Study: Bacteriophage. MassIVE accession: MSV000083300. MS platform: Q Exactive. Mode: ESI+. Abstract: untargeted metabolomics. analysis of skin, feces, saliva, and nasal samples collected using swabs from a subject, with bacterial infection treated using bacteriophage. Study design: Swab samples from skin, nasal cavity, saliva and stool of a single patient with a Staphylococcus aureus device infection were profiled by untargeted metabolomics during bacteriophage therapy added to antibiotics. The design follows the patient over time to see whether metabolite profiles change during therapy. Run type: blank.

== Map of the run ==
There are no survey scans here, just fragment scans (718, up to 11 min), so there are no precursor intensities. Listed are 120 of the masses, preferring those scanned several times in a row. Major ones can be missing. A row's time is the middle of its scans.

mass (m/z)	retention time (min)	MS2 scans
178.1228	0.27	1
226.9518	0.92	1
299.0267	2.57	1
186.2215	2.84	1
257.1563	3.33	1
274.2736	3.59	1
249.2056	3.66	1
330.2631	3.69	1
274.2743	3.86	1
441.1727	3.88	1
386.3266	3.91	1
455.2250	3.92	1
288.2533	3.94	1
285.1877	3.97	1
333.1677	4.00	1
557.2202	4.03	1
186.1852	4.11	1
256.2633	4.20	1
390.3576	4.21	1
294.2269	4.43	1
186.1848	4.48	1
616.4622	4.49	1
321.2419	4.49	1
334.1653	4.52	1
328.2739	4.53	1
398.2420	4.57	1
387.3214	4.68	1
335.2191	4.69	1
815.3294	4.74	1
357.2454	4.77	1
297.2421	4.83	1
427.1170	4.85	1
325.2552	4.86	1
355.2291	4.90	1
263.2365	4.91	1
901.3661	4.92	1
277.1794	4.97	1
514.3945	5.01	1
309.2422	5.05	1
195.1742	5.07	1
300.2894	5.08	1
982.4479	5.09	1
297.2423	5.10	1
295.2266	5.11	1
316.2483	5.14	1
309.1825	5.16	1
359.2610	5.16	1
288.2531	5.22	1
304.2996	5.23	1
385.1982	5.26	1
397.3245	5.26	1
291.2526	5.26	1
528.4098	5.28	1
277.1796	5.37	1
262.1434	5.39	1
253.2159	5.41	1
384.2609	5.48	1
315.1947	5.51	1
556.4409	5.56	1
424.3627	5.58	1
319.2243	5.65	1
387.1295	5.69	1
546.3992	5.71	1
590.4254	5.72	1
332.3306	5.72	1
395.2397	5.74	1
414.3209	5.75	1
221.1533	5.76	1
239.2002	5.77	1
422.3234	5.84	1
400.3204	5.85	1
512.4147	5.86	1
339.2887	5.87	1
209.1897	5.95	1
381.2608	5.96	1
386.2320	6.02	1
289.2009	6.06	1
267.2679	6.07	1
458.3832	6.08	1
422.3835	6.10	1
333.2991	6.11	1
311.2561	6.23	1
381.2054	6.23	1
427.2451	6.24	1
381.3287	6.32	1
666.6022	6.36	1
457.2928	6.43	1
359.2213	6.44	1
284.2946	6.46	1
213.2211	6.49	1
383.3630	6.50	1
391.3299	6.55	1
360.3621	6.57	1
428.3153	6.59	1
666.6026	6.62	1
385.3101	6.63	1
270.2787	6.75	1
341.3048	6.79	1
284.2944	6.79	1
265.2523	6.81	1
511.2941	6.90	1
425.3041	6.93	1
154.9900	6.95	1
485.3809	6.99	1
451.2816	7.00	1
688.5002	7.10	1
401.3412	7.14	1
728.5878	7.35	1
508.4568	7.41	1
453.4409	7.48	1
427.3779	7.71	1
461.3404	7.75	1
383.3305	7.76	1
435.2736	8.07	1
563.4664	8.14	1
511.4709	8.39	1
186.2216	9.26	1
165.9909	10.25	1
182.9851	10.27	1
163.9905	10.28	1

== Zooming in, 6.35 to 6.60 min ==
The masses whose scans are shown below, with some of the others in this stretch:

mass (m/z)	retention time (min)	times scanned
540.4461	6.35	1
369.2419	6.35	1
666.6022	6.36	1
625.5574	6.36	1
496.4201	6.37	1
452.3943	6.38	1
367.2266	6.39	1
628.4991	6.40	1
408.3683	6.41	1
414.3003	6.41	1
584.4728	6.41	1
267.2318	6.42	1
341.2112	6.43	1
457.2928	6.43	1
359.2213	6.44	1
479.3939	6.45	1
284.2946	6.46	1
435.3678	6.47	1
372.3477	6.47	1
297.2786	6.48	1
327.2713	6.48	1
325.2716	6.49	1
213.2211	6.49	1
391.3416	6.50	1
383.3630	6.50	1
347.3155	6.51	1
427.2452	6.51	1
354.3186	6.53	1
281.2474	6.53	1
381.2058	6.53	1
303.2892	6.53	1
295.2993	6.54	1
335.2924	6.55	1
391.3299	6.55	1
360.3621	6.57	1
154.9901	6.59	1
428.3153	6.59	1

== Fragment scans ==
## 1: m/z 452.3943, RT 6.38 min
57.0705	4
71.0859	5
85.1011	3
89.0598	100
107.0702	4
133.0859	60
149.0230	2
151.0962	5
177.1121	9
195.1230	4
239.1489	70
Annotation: [M+NH4]+ of C24H50O6; probably CCCCCCCCCCCCCCOCCOCCOCCOCCOCCO or a near isomer. (p = 0.75). Class: Organooxygen compounds.
Assigned peaks:
- 239.1489: C10H23O6+
- 195.1230: C8H19O5+
- 151.0962: C6H15O4+
- 71.0859: C5H11+
- 57.0705: C4H9+

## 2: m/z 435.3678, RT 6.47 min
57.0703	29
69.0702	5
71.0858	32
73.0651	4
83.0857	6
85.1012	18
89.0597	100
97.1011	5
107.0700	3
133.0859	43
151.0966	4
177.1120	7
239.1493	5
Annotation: Comes out with scan 1, and the two masses fit one molecule, C24H50O6, as [M+NH4]+ there and [M+H]+ here. [M+H]+ of C24H50O6; a weak lead is CCCCCCCCCCCCCCOCCOCCOCCOCCOCCO or something close to it. (p = 0.54).
Assigned peaks:
- 239.1493: C10H23O6+
- 97.1011: C7H13+
- 85.1012: C6H13+
- 83.0857: C6H11+
- 71.0858: C5H11+
- 69.0702: C5H9+
- 57.0703: C4H9+

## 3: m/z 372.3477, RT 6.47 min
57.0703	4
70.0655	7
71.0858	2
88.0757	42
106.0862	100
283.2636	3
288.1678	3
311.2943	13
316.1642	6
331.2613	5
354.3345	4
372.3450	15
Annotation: [M+H]+ of C22H45NO3; probably N,N-bis(2-hydroxyethyl)octadecanamide, CCCCCCCCCCCCCCCCCC(=O)N(CCO)CCO or a near isomer. (p = 0.76).
Assigned peaks:
- 372.3450: C22H46NO3+ precursor
- 311.2943: C20H39O2+ (C2H7NO lost)
- 106.0862: C4H12NO2+
- 88.0757: C4H10NO+
- 70.0655: C4H8N+

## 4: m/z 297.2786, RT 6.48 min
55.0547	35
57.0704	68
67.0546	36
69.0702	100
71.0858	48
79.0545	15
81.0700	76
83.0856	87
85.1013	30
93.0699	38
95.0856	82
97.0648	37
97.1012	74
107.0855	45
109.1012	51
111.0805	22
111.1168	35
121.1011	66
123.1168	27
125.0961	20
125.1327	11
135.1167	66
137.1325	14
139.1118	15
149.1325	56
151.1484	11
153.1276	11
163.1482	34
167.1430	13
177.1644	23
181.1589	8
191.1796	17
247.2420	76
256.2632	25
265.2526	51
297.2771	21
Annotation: Tentatively the lipid FA 18:1 methyl ester (C19H36O2, [M+H]+). (p = 0.65).
Assigned peaks:
- 297.2771: C19H37O2+ precursor
- 265.2526: C18H33O+ (CH4O lost)
- 247.2420: C18H31+
- 181.1589: C12H21O+
- 167.1430: C11H19O+
- 163.1482: C12H19+
- 153.1276: C10H17O+
- 151.1484: C11H19+
- 149.1325: C11H17+
- 139.1118: C9H15O+
- 137.1325: C10H17+
- 135.1167: C10H15+
- 125.1327: C9H17+
- 125.0961: C8H13O+
- 123.1168: C9H15+
- 121.1011: C9H13+
- 111.1168: C8H15+
- 111.0805: C7H11O+
- 109.1012: C8H13+
- 107.0855: C8H11+
- 97.1012: C7H13+
- 97.0648: C6H9O+
- 95.0856: C7H11+
- 93.0699: C7H9+
- 85.1013: C6H13+
- 83.0856: C6H11+
- 81.0700: C6H9+
- 79.0545: C6H7+
- 71.0858: C5H11+
- 69.0702: C5H9+
- 67.0546: C5H7+
- 57.0704: C4H9+
- 55.0547: C4H7+

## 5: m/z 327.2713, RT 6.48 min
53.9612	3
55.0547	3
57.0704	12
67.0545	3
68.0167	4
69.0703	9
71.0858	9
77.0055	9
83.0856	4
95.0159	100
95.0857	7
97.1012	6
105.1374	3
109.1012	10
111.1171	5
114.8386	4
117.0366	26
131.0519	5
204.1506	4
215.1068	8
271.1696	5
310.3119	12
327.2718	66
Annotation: Low-mass fragments fit 109.1012 C8H13+, 97.1012 C7H13+, 95.0857 C7H11+, 71.0858 C5H11+, 69.0703 C5H9+, 57.0704 C4H9+.

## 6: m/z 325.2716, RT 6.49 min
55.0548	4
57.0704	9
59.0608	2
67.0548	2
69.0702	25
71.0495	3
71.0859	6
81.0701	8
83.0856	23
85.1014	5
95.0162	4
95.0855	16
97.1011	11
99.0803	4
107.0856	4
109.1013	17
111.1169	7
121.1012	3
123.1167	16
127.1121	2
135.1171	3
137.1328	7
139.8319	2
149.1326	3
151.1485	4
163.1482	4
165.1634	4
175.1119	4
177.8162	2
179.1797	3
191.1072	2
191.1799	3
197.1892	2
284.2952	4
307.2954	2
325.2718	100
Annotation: Likely formula C18H38O3 ([M+Na]+, ion C18H38NaO3+). Another ion of the same compound would help confirm this. (p = 0.85).
Assigned peaks:
- 325.2718: C18H38NaO3+ precursor
- 197.1892: C13H25O+
- 165.1634: C12H21+
- 163.1482: C12H19+
- 151.1485: C11H19+
- 149.1326: C11H17+
- 137.1328: C10H17+
- 135.1171: C10H15+
- 127.1121: C8H15O+
- 123.1167: C9H15+
- 121.1012: C9H13+
- 111.1169: C8H15+
- 109.1013: C8H13+
- 107.0856: C8H11+
- 99.0803: C6H11O+
- 97.1011: C7H13+
- 95.0855: C7H11+
- 85.1014: C6H13+
- 83.0856: C6H11+
- 81.0701: C6H9+
- 71.0859: C5H11+
- 71.0495: C4H7O+
- 69.0702: C5H9+
- 67.0548: C5H7+
- 57.0704: C4H9+
- 55.0548: C4H7+

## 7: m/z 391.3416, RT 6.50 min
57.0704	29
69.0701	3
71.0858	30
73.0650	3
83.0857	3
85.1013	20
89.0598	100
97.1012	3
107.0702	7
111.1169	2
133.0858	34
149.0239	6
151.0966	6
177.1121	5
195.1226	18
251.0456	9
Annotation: [M+H]+ of C22H46O5; a weak lead is 2-[2-[2-(2-tetradecoxyethoxy)ethoxy]ethoxy]ethanol, CCCCCCCCCCCCCCOCCOCCOCCOCCO or something close to it. (p = 0.65).
Assigned peaks:
- 195.1226: C8H19O5+
- 151.0966: C6H15O4+
- 107.0702: C4H11O3+
- 85.1013: C6H13+
- 71.0858: C5H11+
- 57.0704: C4H9+

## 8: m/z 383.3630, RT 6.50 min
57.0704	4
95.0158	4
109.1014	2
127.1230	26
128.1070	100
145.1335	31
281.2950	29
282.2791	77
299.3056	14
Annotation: Likely formula C23H46N2O2 ([M+H]+, ion C23H47N2O2+). (p = 0.99).
Assigned peaks:
- 299.3056: C18H39N2O+ (C5H8O lost)
- 282.2791: C18H36NO+
- 281.2950: C18H37N2+
- 145.1335: C7H17N2O+
- 128.1070: C7H14NO+
- 127.1230: C7H15N2+
- 57.0704: C4H9+

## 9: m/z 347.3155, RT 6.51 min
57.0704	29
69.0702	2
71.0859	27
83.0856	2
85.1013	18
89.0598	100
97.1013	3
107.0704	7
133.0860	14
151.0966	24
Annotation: [M+H]+ of C20H42O4; probably 2-[2-(2-tetradecoxyethoxy)ethoxy]ethanol, CCCCCCCCCCCCCCOCCOCCOCCO or a near isomer. (p = 0.71).
Assigned peaks:
- 151.0966: C6H15O4+
- 107.0704: C4H11O3+
- 85.1013: C6H13+
- 71.0859: C5H11+
- 57.0704: C4H9+

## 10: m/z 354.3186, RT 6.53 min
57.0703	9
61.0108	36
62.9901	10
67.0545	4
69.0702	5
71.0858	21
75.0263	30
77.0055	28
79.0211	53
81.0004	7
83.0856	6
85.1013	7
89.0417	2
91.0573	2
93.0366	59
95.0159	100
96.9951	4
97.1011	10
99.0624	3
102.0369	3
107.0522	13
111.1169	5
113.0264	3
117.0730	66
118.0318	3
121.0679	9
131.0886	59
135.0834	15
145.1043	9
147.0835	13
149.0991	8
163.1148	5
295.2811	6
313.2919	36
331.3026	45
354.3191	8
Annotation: Low-mass fragments fit 97.1011 C7H13+, 85.1013 C6H13+, 83.0856 C6H11+, 71.0858 C5H11+, 57.0703 C4H9+.

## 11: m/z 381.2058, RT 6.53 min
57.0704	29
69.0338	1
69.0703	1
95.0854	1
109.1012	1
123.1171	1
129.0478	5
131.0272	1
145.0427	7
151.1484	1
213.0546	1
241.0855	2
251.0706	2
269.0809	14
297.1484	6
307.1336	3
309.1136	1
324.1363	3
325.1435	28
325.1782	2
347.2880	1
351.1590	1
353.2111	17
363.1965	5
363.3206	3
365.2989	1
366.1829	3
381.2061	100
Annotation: The ion is C24H29O4+. (p = 1.00).
Assigned peaks:
- 381.2061: C24H29O4+ precursor
- 363.1965: C24H27O3+ (H2O lost)
- 353.2111: C23H29O3+ (CO lost)
- 325.1435: C20H21O4+ (C4H8 lost)
- 324.1363: C20H20O4+•
- 307.1336: C20H19O3+ (C4H10O lost)
- 297.1484: C19H21O3+ (C5H8O lost)
- 269.0809: C16H13O4+
- 251.0706: C16H11O3+
- 241.0855: C15H13O3+
- 57.0704: C4H9+

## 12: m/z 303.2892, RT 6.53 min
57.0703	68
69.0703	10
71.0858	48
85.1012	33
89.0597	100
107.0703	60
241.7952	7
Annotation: Elutes with scan 6, and the two masses fit one molecule, C18H38O3, as [M+Na]+ there and [M+H]+ here. [M+H]+ of C18H38O3; a weak lead is 2-(2-tetradecoxyethoxy)ethanol, CCCCCCCCCCCCCCOCCOCCO or something close to it. (p = 0.57).
Assigned peaks:
- 107.0703: C4H11O3+
- 85.1012: C6H13+
- 71.0858: C5H11+
- 69.0703: C5H9+
- 57.0703: C4H9+

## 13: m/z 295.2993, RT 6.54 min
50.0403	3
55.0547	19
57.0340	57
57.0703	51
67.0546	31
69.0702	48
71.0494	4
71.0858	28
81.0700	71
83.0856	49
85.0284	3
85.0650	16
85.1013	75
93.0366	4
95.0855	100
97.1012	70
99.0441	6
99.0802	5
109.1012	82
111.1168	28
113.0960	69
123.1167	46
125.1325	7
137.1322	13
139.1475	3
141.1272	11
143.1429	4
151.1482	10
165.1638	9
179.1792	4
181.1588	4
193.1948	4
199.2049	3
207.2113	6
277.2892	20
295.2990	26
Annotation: The ion is C20H39O+. (p = 0.99).
Assigned peaks:
- 295.2990: C20H39O+ precursor
- 277.2892: C20H37+ (H2O lost)
- 207.2113: C15H27+ (C5H12O lost)
- 181.1588: C12H21O+
- 179.1792: C13H23+
- 165.1638: C12H21+
- 151.1482: C11H19+
- 141.1272: C9H17O+
- 137.1322: C10H17+
- 125.1325: C9H17+
- 123.1167: C9H15+
- 113.0960: C7H13O+
- 111.1168: C8H15+
- 109.1012: C8H13+
- 99.0802: C6H11O+
- 97.1012: C7H13+
- 95.0855: C7H11+
- 85.1013: C6H13+
- 85.0650: C5H9O+
- 83.0856: C6H11+
- 81.0700: C6H9+
- 71.0858: C5H11+
- 69.0702: C5H9+
- 67.0546: C5H7+
- 57.0703: C4H9+
- 57.0340: C3H5O+
- 55.0547: C4H7+

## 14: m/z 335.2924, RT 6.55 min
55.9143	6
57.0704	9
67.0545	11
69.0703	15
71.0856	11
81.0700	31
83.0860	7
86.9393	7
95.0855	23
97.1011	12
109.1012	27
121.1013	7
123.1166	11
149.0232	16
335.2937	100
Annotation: The ion is C22H39O2+. (p = 1.00).
Assigned peaks:
- 335.2937: C22H39O2+ precursor
- 123.1166: C9H15+
- 121.1013: C9H13+
- 109.1012: C8H13+
- 97.1011: C7H13+
- 95.0855: C7H11+
- 83.0860: C6H11+
- 81.0700: C6H9+
- 71.0856: C5H11+
- 69.0703: C5H9+
- 67.0545: C5H7+
- 57.0704: C4H9+

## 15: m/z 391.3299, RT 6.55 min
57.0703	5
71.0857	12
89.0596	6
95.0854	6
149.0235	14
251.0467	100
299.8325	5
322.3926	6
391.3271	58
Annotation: Low-mass fragments fit 95.0854 C7H11+, 89.0596 C4H9O2+, 71.0857 C5H11+.

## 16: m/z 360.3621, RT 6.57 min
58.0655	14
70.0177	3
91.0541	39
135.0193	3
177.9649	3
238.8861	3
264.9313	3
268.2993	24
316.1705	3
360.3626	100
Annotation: Cetalkonium, CCCCCCCCCCCCCCCC[N+](C)(C)Cc1ccccc1 or a close isomer (C25H46N, [M]+). (p = 0.95).
Assigned peaks:
- 360.3626: C25H46N+ precursor
- 268.2993: C18H38N+ (C7H8 lost)
- 91.0541: C7H7+
- 58.0655: C3H8N+

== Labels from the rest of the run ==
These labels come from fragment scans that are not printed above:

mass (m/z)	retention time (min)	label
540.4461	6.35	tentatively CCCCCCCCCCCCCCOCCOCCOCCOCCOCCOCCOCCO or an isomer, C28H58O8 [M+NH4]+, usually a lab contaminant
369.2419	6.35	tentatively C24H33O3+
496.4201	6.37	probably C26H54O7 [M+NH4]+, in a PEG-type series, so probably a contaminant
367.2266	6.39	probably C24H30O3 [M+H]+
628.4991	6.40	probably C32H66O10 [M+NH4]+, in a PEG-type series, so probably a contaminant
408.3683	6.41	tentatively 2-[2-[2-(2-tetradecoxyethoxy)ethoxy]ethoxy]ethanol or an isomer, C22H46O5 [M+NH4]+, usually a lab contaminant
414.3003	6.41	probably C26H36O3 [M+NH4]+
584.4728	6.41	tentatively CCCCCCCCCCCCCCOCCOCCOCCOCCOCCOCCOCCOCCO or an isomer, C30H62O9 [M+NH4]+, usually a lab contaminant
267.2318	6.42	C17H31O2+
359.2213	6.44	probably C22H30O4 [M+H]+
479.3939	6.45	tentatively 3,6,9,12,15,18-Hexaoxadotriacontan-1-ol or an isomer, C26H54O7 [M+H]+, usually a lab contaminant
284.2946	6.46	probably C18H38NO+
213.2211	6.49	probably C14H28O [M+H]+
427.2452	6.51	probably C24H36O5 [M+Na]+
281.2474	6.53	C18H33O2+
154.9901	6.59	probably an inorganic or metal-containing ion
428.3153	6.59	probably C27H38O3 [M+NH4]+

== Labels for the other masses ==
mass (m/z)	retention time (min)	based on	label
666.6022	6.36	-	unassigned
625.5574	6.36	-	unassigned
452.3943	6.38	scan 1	likely CCCCCCCCCCCCCCOCCOCCOCCOCCOCCO or an isomer, C24H50O6 [M+NH4]+, usually a lab contaminant
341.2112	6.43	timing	probably [M+H-H2O]+ of the molecule that gives 359.2213 (C22H30O4)
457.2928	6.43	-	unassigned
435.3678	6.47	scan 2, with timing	probably [M+H]+ of the molecule that gives 452.3943 (likely CCCCCCCCCCCCCCOCCOCCOCCOCCOCCO or an isomer), usually a lab contaminant
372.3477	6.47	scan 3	likely N,N-bis(2-hydroxyethyl)octadecanamide or an isomer, C22H45NO3 [M+H]+, usually a lab contaminant
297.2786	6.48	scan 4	tentatively FA 18:1 methyl ester, C19H36O2 [M+H]+
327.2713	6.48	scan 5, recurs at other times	unassigned (perhaps background, or a peak's tail)
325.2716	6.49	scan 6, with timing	probably [M+Na]+ of the molecule that gives 303.2892 (tentatively 2-(2-tetradecoxyethoxy)ethanol or an isomer), usually a lab contaminant
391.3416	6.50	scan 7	tentatively 2-[2-[2-(2-tetradecoxyethoxy)ethoxy]ethoxy]ethanol or an isomer, C22H46O5 [M+H]+, usually a lab contaminant
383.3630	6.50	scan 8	probably C23H46N2O2 [M+H]+
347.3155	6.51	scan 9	likely 2-[2-(2-tetradecoxyethoxy)ethoxy]ethanol or an isomer, C20H42O4 [M+H]+, usually a lab contaminant
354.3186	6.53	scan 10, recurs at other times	unassigned (perhaps background, or a peak's tail)
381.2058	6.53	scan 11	C24H29O4+
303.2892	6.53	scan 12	tentatively 2-(2-tetradecoxyethoxy)ethanol or an isomer, C18H38O3 [M+H]+, usually a lab contaminant
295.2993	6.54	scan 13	C20H39O+
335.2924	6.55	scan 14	C22H39O2+
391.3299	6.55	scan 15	unassigned
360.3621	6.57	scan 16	Cetalkonium or an isomer, C25H46N [M]+, usually a lab contaminant

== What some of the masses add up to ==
- At 6.38 min, 2 masses probably come from one molecule, likely CCCCCCCCCCCCCCOCCOCCOCCOCCOCCO or an isomer (C24H50O6), usually a lab contaminant: 452.3943 [M+NH4]+ and 435.3678 [M+H]+.
- At 6.44 min, 2 masses probably come from one molecule, C22H30O4: 359.2213 [M+H]+ and 341.2112 [M+H-H2O]+.
- At 6.53 min, 2 masses probably come from one molecule, tentatively 2-(2-tetradecoxyethoxy)ethanol or an isomer (C18H38O3), usually a lab contaminant: 303.2892 [M+H]+ and 325.2716 [M+Na]+.